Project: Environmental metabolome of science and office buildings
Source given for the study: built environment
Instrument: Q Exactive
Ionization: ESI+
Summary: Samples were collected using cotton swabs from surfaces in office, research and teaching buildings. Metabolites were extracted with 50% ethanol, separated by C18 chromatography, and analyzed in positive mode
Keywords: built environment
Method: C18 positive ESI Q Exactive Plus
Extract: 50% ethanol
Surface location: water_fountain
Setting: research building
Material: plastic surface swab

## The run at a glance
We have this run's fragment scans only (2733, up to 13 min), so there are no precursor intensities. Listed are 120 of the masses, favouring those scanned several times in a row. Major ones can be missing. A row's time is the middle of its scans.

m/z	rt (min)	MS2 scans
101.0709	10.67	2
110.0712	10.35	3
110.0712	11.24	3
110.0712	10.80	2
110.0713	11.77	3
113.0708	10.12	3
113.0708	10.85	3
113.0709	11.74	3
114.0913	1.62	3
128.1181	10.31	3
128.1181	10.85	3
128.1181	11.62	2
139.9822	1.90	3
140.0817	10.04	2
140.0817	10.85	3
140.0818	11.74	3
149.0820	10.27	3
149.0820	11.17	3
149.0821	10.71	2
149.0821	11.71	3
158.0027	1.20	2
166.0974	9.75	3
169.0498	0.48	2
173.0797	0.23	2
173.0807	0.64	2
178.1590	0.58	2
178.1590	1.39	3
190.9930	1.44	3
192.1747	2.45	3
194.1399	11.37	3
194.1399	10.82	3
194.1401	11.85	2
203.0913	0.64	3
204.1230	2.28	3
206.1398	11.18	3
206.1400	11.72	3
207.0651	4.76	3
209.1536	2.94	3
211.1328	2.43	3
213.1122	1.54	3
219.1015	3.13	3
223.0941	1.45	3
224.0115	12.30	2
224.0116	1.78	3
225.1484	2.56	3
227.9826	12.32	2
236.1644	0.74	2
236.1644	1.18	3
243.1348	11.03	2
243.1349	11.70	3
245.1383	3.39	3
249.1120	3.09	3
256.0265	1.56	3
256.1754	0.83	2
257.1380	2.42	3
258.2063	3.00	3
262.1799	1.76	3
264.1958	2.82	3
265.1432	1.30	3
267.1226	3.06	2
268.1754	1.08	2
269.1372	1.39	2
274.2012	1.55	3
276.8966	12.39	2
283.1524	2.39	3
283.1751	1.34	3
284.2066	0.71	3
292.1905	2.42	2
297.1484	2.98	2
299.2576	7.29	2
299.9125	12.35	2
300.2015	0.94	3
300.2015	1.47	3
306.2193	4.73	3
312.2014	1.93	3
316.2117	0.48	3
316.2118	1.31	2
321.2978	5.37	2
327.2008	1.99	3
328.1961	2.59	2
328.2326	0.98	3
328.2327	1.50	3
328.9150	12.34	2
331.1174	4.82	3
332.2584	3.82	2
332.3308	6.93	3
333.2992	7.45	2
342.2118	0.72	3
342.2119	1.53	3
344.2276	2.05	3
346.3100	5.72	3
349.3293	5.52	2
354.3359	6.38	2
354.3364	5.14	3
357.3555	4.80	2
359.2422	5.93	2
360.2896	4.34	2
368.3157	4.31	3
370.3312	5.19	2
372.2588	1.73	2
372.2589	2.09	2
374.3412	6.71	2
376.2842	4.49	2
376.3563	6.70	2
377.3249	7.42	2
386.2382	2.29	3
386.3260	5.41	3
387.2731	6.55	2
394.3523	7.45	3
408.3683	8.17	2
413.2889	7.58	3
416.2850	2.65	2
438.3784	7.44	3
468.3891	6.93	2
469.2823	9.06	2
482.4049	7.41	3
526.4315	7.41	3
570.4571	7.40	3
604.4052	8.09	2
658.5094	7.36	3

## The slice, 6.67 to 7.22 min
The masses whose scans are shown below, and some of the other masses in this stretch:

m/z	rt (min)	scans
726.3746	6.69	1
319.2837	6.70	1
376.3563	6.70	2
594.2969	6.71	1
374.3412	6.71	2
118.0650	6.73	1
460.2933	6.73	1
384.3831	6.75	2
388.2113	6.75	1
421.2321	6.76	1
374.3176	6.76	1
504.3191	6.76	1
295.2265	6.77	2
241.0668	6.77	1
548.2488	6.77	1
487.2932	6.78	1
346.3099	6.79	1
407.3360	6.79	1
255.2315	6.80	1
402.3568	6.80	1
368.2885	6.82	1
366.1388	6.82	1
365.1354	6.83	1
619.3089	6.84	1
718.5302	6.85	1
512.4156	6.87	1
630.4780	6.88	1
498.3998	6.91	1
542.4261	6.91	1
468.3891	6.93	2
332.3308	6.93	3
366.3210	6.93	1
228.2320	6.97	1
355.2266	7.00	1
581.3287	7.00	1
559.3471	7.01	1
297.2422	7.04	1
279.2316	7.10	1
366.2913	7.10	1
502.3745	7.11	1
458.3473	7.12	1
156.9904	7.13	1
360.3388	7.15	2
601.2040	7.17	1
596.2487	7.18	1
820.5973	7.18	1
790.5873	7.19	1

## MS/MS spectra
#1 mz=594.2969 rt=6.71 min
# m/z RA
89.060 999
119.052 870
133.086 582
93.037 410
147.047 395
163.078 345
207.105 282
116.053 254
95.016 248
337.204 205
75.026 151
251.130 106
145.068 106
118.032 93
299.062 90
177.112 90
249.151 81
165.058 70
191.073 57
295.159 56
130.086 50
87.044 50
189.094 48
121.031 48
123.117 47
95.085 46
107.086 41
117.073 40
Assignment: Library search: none. Formula: undetermined. Fragments with one fitting formula: 133.086 C6H13O3+, 130.086 C6H12NO2+, 89.060 C4H9O2+, 87.044 C4H7O2+.

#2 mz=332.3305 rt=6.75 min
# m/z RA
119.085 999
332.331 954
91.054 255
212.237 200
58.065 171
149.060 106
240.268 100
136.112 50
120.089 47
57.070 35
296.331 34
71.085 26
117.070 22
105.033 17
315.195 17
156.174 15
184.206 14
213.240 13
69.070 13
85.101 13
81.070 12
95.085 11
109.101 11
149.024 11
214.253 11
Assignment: Tentative composition C23H42N+.
Peak assignments:
58.065: C3H8N+
91.054: C7H7+
119.085: C9H11+
136.112: C9H14N+
212.237: C14H30N+
240.268: C16H34N+
332.331: precursor
Ranked candidates for C23H42N [M]+:
dodecyl-[(4-ethylphenyl)methyl]-dimethylazanium, CCCCCCCCCCCC[N+](C)(C)Cc1ccc(CC)cc1 (27%)
Benzyl-dimethyl-tetradecylammonium, CCCCCCCCCCCCCC[N+](C)(C)Cc1ccccc1 (8%)
dodecyl-dimethyl-(1-phenylpropan-2-yl)azanium, CCCCCCCCCCCC[N+](C)(C)C(C)Cc1ccccc1 (6%)
other (59%)

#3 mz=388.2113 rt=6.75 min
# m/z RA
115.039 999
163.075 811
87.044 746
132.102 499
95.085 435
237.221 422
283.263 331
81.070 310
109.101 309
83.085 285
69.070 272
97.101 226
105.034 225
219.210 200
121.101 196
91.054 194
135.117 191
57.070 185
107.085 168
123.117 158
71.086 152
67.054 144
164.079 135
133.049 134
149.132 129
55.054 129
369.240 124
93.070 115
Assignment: Composition C22H30NO5+; not identified further. This scan alone may not settle the call.
Peak assignments:
55.054: C4H7+
57.070: C4H9+
67.054: C5H7+
69.070: C5H9+
71.086: C5H11+
81.070: C6H9+
83.085: C6H11+
87.044: C4H7O2+
91.054: C7H7+
93.070: C7H9+
95.085: C7H11+
97.101: C7H13+
105.034: C7H5O+
107.085: C8H11+
109.101: C8H13+
115.039: C5H7O3+
121.101: C9H13+
123.117: C9H15+
133.049: C5H9O4+
135.117: C10H15+
149.132: C11H17+
163.075: C10H11O2+
219.210: C16H27+

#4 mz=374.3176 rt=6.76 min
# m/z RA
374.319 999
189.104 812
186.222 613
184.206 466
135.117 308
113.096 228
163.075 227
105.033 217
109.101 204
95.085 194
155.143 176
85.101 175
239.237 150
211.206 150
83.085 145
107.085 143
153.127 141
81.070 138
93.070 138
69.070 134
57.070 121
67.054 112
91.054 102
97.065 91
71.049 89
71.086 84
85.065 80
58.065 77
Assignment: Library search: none. Formula: undetermined. Fragments with one fitting formula: 155.143 C10H19O+, 153.127 C10H17O+, 135.117 C10H15+, 113.096 C7H13O+, 109.101 C8H13+, 107.085 C8H11+, 97.065 C6H9O+, 95.085 C7H11+, 93.070 C7H9+, 91.054 C7H7+, 85.101 C6H13+, 85.065 C5H9O+, 83.085 C6H11+, 81.070 C6H9+, 71.086 C5H11+, 71.049 C4H7O+, 69.070 C5H9+, 67.054 C5H7+, 58.065 C3H8N+, 57.070 C4H9+.

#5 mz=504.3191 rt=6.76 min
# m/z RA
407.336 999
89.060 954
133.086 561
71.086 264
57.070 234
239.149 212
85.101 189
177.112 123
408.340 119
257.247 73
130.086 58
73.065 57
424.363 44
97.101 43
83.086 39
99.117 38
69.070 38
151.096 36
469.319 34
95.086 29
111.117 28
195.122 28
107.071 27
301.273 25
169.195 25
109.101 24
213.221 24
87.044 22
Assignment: Likely C12-alkyl-5-ethoxy-sulfate, CCCCCCCCCCCCOCCOCCOCCOCCOCCOS(=O)(=O)O or a close isomer (C22H46O9S, [M+NH4]+). Class: Organic sulfuric acids and derivatives.
Peak assignments:
57.070: C4H9+
71.086: C5H11+
73.065: C4H9O+
85.101: C6H13+
89.060: C4H9O2+
97.101: C7H13+
133.086: C6H13O3+
177.112: C8H17O4+
239.149: C10H23O6+
257.247: C16H33O2+
407.336: C22H47O6+

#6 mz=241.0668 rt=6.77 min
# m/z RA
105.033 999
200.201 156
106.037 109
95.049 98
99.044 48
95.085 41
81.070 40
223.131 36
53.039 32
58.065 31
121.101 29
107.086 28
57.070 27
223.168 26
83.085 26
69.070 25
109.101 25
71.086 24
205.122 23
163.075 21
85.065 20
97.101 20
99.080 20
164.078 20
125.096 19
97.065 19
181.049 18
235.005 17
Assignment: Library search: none. Candidate ion formulas, none certain: C7H17N2O3S2+, score 0.10. Fragments with one fitting formula: 95.049 C6H7O+.

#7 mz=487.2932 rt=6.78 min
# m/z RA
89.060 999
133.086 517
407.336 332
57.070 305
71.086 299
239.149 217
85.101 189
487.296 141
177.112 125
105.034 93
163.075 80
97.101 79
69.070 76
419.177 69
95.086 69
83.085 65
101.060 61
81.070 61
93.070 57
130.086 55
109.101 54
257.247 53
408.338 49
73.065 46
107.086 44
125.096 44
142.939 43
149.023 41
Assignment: Elutes with scan 5, and the two masses fit one molecule, C22H46O9S, as [M+NH4]+ there and [M+H]+ here. [M+H]+ of C22H46O9S; a weak lead is C12-alkyl-5-ethoxy-sulfate, CCCCCCCCCCCCOCCOCCOCCOCCOCCOS(=O)(=O)O or something close to it. Class: Organic sulfuric acids and derivatives.
Peak assignments:
57.070: C4H9+
69.070: C5H9+
71.086: C5H11+
73.065: C4H9O+
81.070: C6H9+
83.085: C6H11+
85.101: C6H13+
89.060: C4H9O2+
93.070: C7H9+
95.086: C7H11+
97.101: C7H13+
101.060: C5H9O2+
105.034: C7H5O+
107.086: C8H11+
109.101: C8H13+
125.096: C8H13O+
133.086: C6H13O3+
149.023: C8H5O3+
163.075: C10H11O2+
177.112: C8H17O4+
239.149: C10H23O6+
257.247: C16H33O2+
407.336: C22H47O6+
487.296: precursor

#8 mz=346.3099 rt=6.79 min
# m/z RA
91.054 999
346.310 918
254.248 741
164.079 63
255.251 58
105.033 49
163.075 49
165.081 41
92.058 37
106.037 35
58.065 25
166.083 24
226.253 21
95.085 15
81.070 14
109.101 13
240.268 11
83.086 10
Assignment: Ion C23H40NO+, likely [M]+ of C23H40NO; structure open. Class: Benzene and substituted derivatives.
Peak assignments:
91.054: C7H7+
105.033: C7H5O+
254.248: C16H32NO+
346.310: precursor
Ranked candidates for C23H40NO [M]+:
CC(=O)CCCCCCCCCCCC[N+](C)(C)Cc1ccccc1 (6%)
CCCCCCCCCCCC(=O)CC[N+](C)(C)Cc1ccccc1 (in silico) (4%)
CCCCCCCCC(=O)CCCCC[N+](C)(C)Cc1ccccc1 (in silico) (3%)
other (87%)

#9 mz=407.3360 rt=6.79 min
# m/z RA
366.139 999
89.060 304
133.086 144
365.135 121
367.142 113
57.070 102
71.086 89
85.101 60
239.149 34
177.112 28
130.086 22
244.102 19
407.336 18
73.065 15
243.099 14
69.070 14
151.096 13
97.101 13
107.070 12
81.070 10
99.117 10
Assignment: Composition C22H47O6+; not identified further. Much of the strong signal is not assigned to this ion.

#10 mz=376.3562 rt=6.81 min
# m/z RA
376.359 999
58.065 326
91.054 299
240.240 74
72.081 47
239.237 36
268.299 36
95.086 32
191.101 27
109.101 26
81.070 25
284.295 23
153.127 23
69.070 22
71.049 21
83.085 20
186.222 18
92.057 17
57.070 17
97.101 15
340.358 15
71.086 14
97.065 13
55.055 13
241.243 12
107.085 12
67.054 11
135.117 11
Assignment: Tentative composition C25H46NO+.
Peak assignments:
57.070: C4H9+
58.065: C3H8N+
69.070: C5H9+
71.049: C4H7O+
71.086: C5H11+
72.081: C4H10N+
81.070: C6H9+
83.085: C6H11+
91.054: C7H7+
95.086: C7H11+
97.065: C6H9O+
97.101: C7H13+
109.101: C8H13+
153.127: C10H17O+
186.222: C12H28N+
239.237: C16H31O+
268.299: C18H38N+
284.295: C18H38NO+
376.359: precursor

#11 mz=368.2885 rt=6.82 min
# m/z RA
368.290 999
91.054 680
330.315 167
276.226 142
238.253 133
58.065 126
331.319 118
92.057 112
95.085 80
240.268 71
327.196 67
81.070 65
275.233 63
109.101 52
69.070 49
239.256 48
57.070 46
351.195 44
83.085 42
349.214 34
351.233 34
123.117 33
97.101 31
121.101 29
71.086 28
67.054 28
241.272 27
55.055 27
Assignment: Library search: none. Formula: undetermined. Fragments with one fitting formula: 109.101 C8H13+, 95.085 C7H11+, 91.054 C7H7+, 83.085 C6H11+, 81.070 C6H9+, 69.070 C5H9+, 58.065 C3H8N+, 57.070 C4H9+.

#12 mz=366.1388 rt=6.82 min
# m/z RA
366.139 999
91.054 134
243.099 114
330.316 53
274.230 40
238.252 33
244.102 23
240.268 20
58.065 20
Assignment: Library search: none. Formula: undetermined. Fragments with one fitting formula: 91.054 C7H7+, 58.065 C3H8N+.

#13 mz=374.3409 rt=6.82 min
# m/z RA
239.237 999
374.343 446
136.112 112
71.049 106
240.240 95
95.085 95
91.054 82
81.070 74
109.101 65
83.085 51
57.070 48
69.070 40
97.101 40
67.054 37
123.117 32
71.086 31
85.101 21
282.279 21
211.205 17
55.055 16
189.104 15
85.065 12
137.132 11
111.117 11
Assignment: Ion C25H44NO+, likely [M]+ of C25H44NO; structure open. Class: Benzene and substituted derivatives.
Peak assignments:
57.070: C4H9+
69.070: C5H9+
71.049: C4H7O+
81.070: C6H9+
83.085: C6H11+
91.054: C7H7+
95.085: C7H11+
97.101: C7H13+
109.101: C8H13+
136.112: C9H14N+
239.237: C16H31O+
374.343: precursor
Ranked candidates for C25H44NO [M]+:
CCCCCCCCCCCC(=O)CCCC[N+](C)(C)Cc1ccccc1 (in silico) (15%)
CCCCCCCCCCCCC(=O)CCC[N+](C)(C)Cc1ccccc1 (in silico) (6%)
other (79%)

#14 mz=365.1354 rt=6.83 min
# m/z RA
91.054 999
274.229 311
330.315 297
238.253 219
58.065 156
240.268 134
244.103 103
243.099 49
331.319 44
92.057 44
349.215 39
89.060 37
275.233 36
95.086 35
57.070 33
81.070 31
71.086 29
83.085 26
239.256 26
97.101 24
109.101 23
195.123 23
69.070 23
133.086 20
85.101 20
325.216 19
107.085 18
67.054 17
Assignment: Tentative composition C20H22NaO5+. Much of the strong signal is not assigned to this ion.

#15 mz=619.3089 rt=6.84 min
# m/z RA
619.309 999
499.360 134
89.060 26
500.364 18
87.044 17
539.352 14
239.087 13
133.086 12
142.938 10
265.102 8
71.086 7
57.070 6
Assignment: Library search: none. Formula: undetermined. Precursor loses SO3 to 539.352. Fragments with one fitting formula: 133.086 C6H13O3+, 89.060 C4H9O2+, 87.044 C4H7O2+.

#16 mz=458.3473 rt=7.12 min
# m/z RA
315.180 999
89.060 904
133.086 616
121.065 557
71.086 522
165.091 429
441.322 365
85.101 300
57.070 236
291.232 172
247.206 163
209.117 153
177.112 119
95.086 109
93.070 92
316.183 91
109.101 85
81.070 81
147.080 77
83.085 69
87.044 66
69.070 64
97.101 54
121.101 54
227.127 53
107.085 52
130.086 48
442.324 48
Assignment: Ion C25H48NO6+, likely [M+NH4]+ of C25H44O6; structure open. Class: Benzene and substituted derivatives.
Peak assignments:
57.070: C4H9+
69.070: C5H9+
71.086: C5H11+
81.070: C6H9+
83.085: C6H11+
85.101: C6H13+
87.044: C4H7O2+
93.070: C7H9+
95.086: C7H11+
97.101: C7H13+
107.085: C8H11+
109.101: C8H13+
121.065: C8H9O+
121.101: C9H13+
147.080: C10H11O+
165.091: C10H13O2+
209.117: C12H17O3+
227.127: C12H19O4+
247.206: C17H27O+
315.180: C16H27O6+
441.322: C25H45O6+
Ranked candidates for C25H44O6 [M+NH4]+:
CCCCCCC(C)(C)c1ccc(OCCOCCOCCOCCOCCO)cc1 (28%)
CCCCCCCCCc1ccc(OCCOCCOCCOCCOCCO)cc1 (14%)
other (58%)

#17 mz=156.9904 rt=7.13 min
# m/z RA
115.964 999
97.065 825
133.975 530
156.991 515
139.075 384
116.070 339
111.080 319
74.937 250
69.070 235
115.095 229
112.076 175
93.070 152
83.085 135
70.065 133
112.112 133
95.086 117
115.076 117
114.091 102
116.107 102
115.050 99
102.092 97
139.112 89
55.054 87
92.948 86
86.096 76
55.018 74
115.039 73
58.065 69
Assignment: Reads as inorganic or metal-containing ion. This scan alone may not settle the call.

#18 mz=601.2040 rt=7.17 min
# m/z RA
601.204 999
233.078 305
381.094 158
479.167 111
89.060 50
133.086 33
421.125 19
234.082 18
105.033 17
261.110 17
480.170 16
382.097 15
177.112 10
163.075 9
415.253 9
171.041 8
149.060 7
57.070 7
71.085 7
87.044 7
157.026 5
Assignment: Ion C32H34NaO10+, likely [M+Na]+ of C32H34O10; structure open. This ion alone may not settle the call.
Peak assignments:
89.060: C4H9O2+
105.033: C7H5O+
133.086: C6H13O3+
233.078: C11H14NaO4+
261.110: C13H18NaO4+
381.094: C19H18NaO7+
421.125: C22H22NaO7+
479.167: C25H28NaO8+
601.204: precursor

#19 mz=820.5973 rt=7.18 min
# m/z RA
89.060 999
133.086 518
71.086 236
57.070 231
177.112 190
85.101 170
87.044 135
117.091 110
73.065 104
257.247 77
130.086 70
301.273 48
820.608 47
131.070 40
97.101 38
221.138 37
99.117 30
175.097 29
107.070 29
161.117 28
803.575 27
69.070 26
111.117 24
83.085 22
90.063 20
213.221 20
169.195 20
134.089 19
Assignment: Ion C40H86NO15+, likely [M+NH4]+ of C40H82O15; structure open.
Peak assignments:
57.070: C4H9+
71.086: C5H11+
73.065: C4H9O+
85.101: C6H13+
87.044: C4H7O2+
89.060: C4H9O2+
117.091: C6H13O2+
133.086: C6H13O3+
177.112: C8H17O4+
257.247: C16H33O2+
301.273: C18H37O3+
820.608: precursor
Ranked candidates for C40H82O15 [M+NH4]+:
CCCCCCCCCCCCOCCOCCOCCOCCOCCOCCOCCOCCOCCOCCOCCOCCOCCOCCO (42%)
other (58%)

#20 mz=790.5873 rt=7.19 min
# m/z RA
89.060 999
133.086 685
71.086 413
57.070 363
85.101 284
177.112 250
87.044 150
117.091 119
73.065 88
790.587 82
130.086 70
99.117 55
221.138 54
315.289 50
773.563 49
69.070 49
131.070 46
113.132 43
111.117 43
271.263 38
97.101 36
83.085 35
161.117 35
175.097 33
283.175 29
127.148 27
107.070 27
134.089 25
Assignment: Ion C39H84NO14+, likely [M+NH4]+ of C39H80O14; structure open. Class: Organooxygen compounds.
Peak assignments:
57.070: C4H9+
69.070: C5H9+
71.086: C5H11+
73.065: C4H9O+
85.101: C6H13+
87.044: C4H7O2+
89.060: C4H9O2+
99.117: C7H15+
111.117: C8H15+
113.132: C8H17+
117.091: C6H13O2+
131.070: C6H11O3+
133.086: C6H13O3+
177.112: C8H17O4+
221.138: C10H21O5+
315.289: C19H39O3+
773.563: C39H81O14+
790.587: precursor
Ranked candidates for C39H80O14 [M+NH4]+:
CCCCCCCCCCCCCOCCOCCOCCOCCOCCOCCOCCOCCOCCOCCOCCOCCOCCO (26%)
CC(C)CCCCCCCCCCOCCOCCOCCOCCOCCOCCOCCOCCOCCOCCOCCOCCOCCO (5%)
other (69%)

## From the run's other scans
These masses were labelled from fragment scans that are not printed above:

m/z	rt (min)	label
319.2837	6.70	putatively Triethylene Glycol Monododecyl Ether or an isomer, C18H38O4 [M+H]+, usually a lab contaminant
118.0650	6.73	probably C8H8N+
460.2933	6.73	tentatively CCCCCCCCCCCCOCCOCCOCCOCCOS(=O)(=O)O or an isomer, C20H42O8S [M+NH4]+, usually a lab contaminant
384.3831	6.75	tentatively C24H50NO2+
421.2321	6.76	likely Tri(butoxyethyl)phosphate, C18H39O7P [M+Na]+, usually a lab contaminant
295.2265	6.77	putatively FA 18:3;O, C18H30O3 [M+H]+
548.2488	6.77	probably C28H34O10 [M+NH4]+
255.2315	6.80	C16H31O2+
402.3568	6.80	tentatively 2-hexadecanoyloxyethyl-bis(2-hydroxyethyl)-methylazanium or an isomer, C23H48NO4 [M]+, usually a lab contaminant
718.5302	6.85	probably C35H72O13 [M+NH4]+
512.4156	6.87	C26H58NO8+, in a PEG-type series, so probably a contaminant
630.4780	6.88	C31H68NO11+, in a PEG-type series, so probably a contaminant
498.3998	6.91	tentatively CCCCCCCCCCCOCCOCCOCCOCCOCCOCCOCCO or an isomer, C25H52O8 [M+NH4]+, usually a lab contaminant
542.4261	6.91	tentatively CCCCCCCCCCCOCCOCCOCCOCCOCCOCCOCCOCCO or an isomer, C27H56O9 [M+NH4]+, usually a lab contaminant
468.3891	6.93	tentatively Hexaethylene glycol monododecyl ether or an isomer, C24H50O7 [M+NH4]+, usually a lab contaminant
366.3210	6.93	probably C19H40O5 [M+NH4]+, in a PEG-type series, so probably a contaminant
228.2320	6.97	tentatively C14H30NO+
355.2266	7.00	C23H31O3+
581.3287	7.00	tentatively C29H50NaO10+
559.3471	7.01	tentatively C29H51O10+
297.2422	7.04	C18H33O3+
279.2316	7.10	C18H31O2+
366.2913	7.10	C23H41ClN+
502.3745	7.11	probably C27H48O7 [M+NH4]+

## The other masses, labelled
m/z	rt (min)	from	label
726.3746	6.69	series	likely a PEG-type polymer or detergent, one of a series with steps of C2H4O
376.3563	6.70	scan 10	tentatively C25H46NO+
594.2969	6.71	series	likely a PEG-type polymer or detergent, one of a series with steps of C2H4O
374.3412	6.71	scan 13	probably C25H44NO [M]+
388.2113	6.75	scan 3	probably C22H30NO5+
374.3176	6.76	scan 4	not assigned
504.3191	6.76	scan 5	likely C12-alkyl-5-ethoxy-sulfate or an isomer, C22H46O9S [M+NH4]+, usually a lab contaminant
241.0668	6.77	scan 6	not assigned
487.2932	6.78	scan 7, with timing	probably [M+H]+ of the molecule that gives 504.3191 (likely C12-alkyl-5-ethoxy-sulfate or an isomer), usually a lab contaminant
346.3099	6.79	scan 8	probably C23H40NO [M]+
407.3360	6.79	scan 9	probably C22H47O6+ (the spectrum may be mixed)
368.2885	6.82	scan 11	not assigned
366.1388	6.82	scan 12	not assigned
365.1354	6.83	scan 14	tentatively C20H22NaO5+ (the spectrum may be mixed)
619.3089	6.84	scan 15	not assigned
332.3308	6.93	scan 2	tentatively C23H42N+
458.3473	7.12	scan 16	probably C25H44O6 [M+NH4]+
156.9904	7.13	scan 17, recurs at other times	probably an inorganic or metal-containing ion (perhaps background, or a peak's tail)
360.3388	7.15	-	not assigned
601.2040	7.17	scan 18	probably C32H34O10 [M+Na]+
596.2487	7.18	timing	probably [M+NH4]+ of the molecule that gives 601.2040 (C32H34O10)
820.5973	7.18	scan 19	probably C40H82O15 [M+NH4]+, in a PEG-type series, so probably a contaminant
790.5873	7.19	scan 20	probably C39H80O14 [M+NH4]+

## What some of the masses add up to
- At 6.76 min, 2 masses probably come from one molecule, likely C12-alkyl-5-ethoxy-sulfate or an isomer (C22H46O9S), usually a lab contaminant: 504.3191 [M+NH4]+ and 487.2932 [M+H]+.
- At 7.17 min, 2 masses probably come from one molecule, C32H34O10: 601.2040 [M+Na]+ and 596.2487 [M+NH4]+.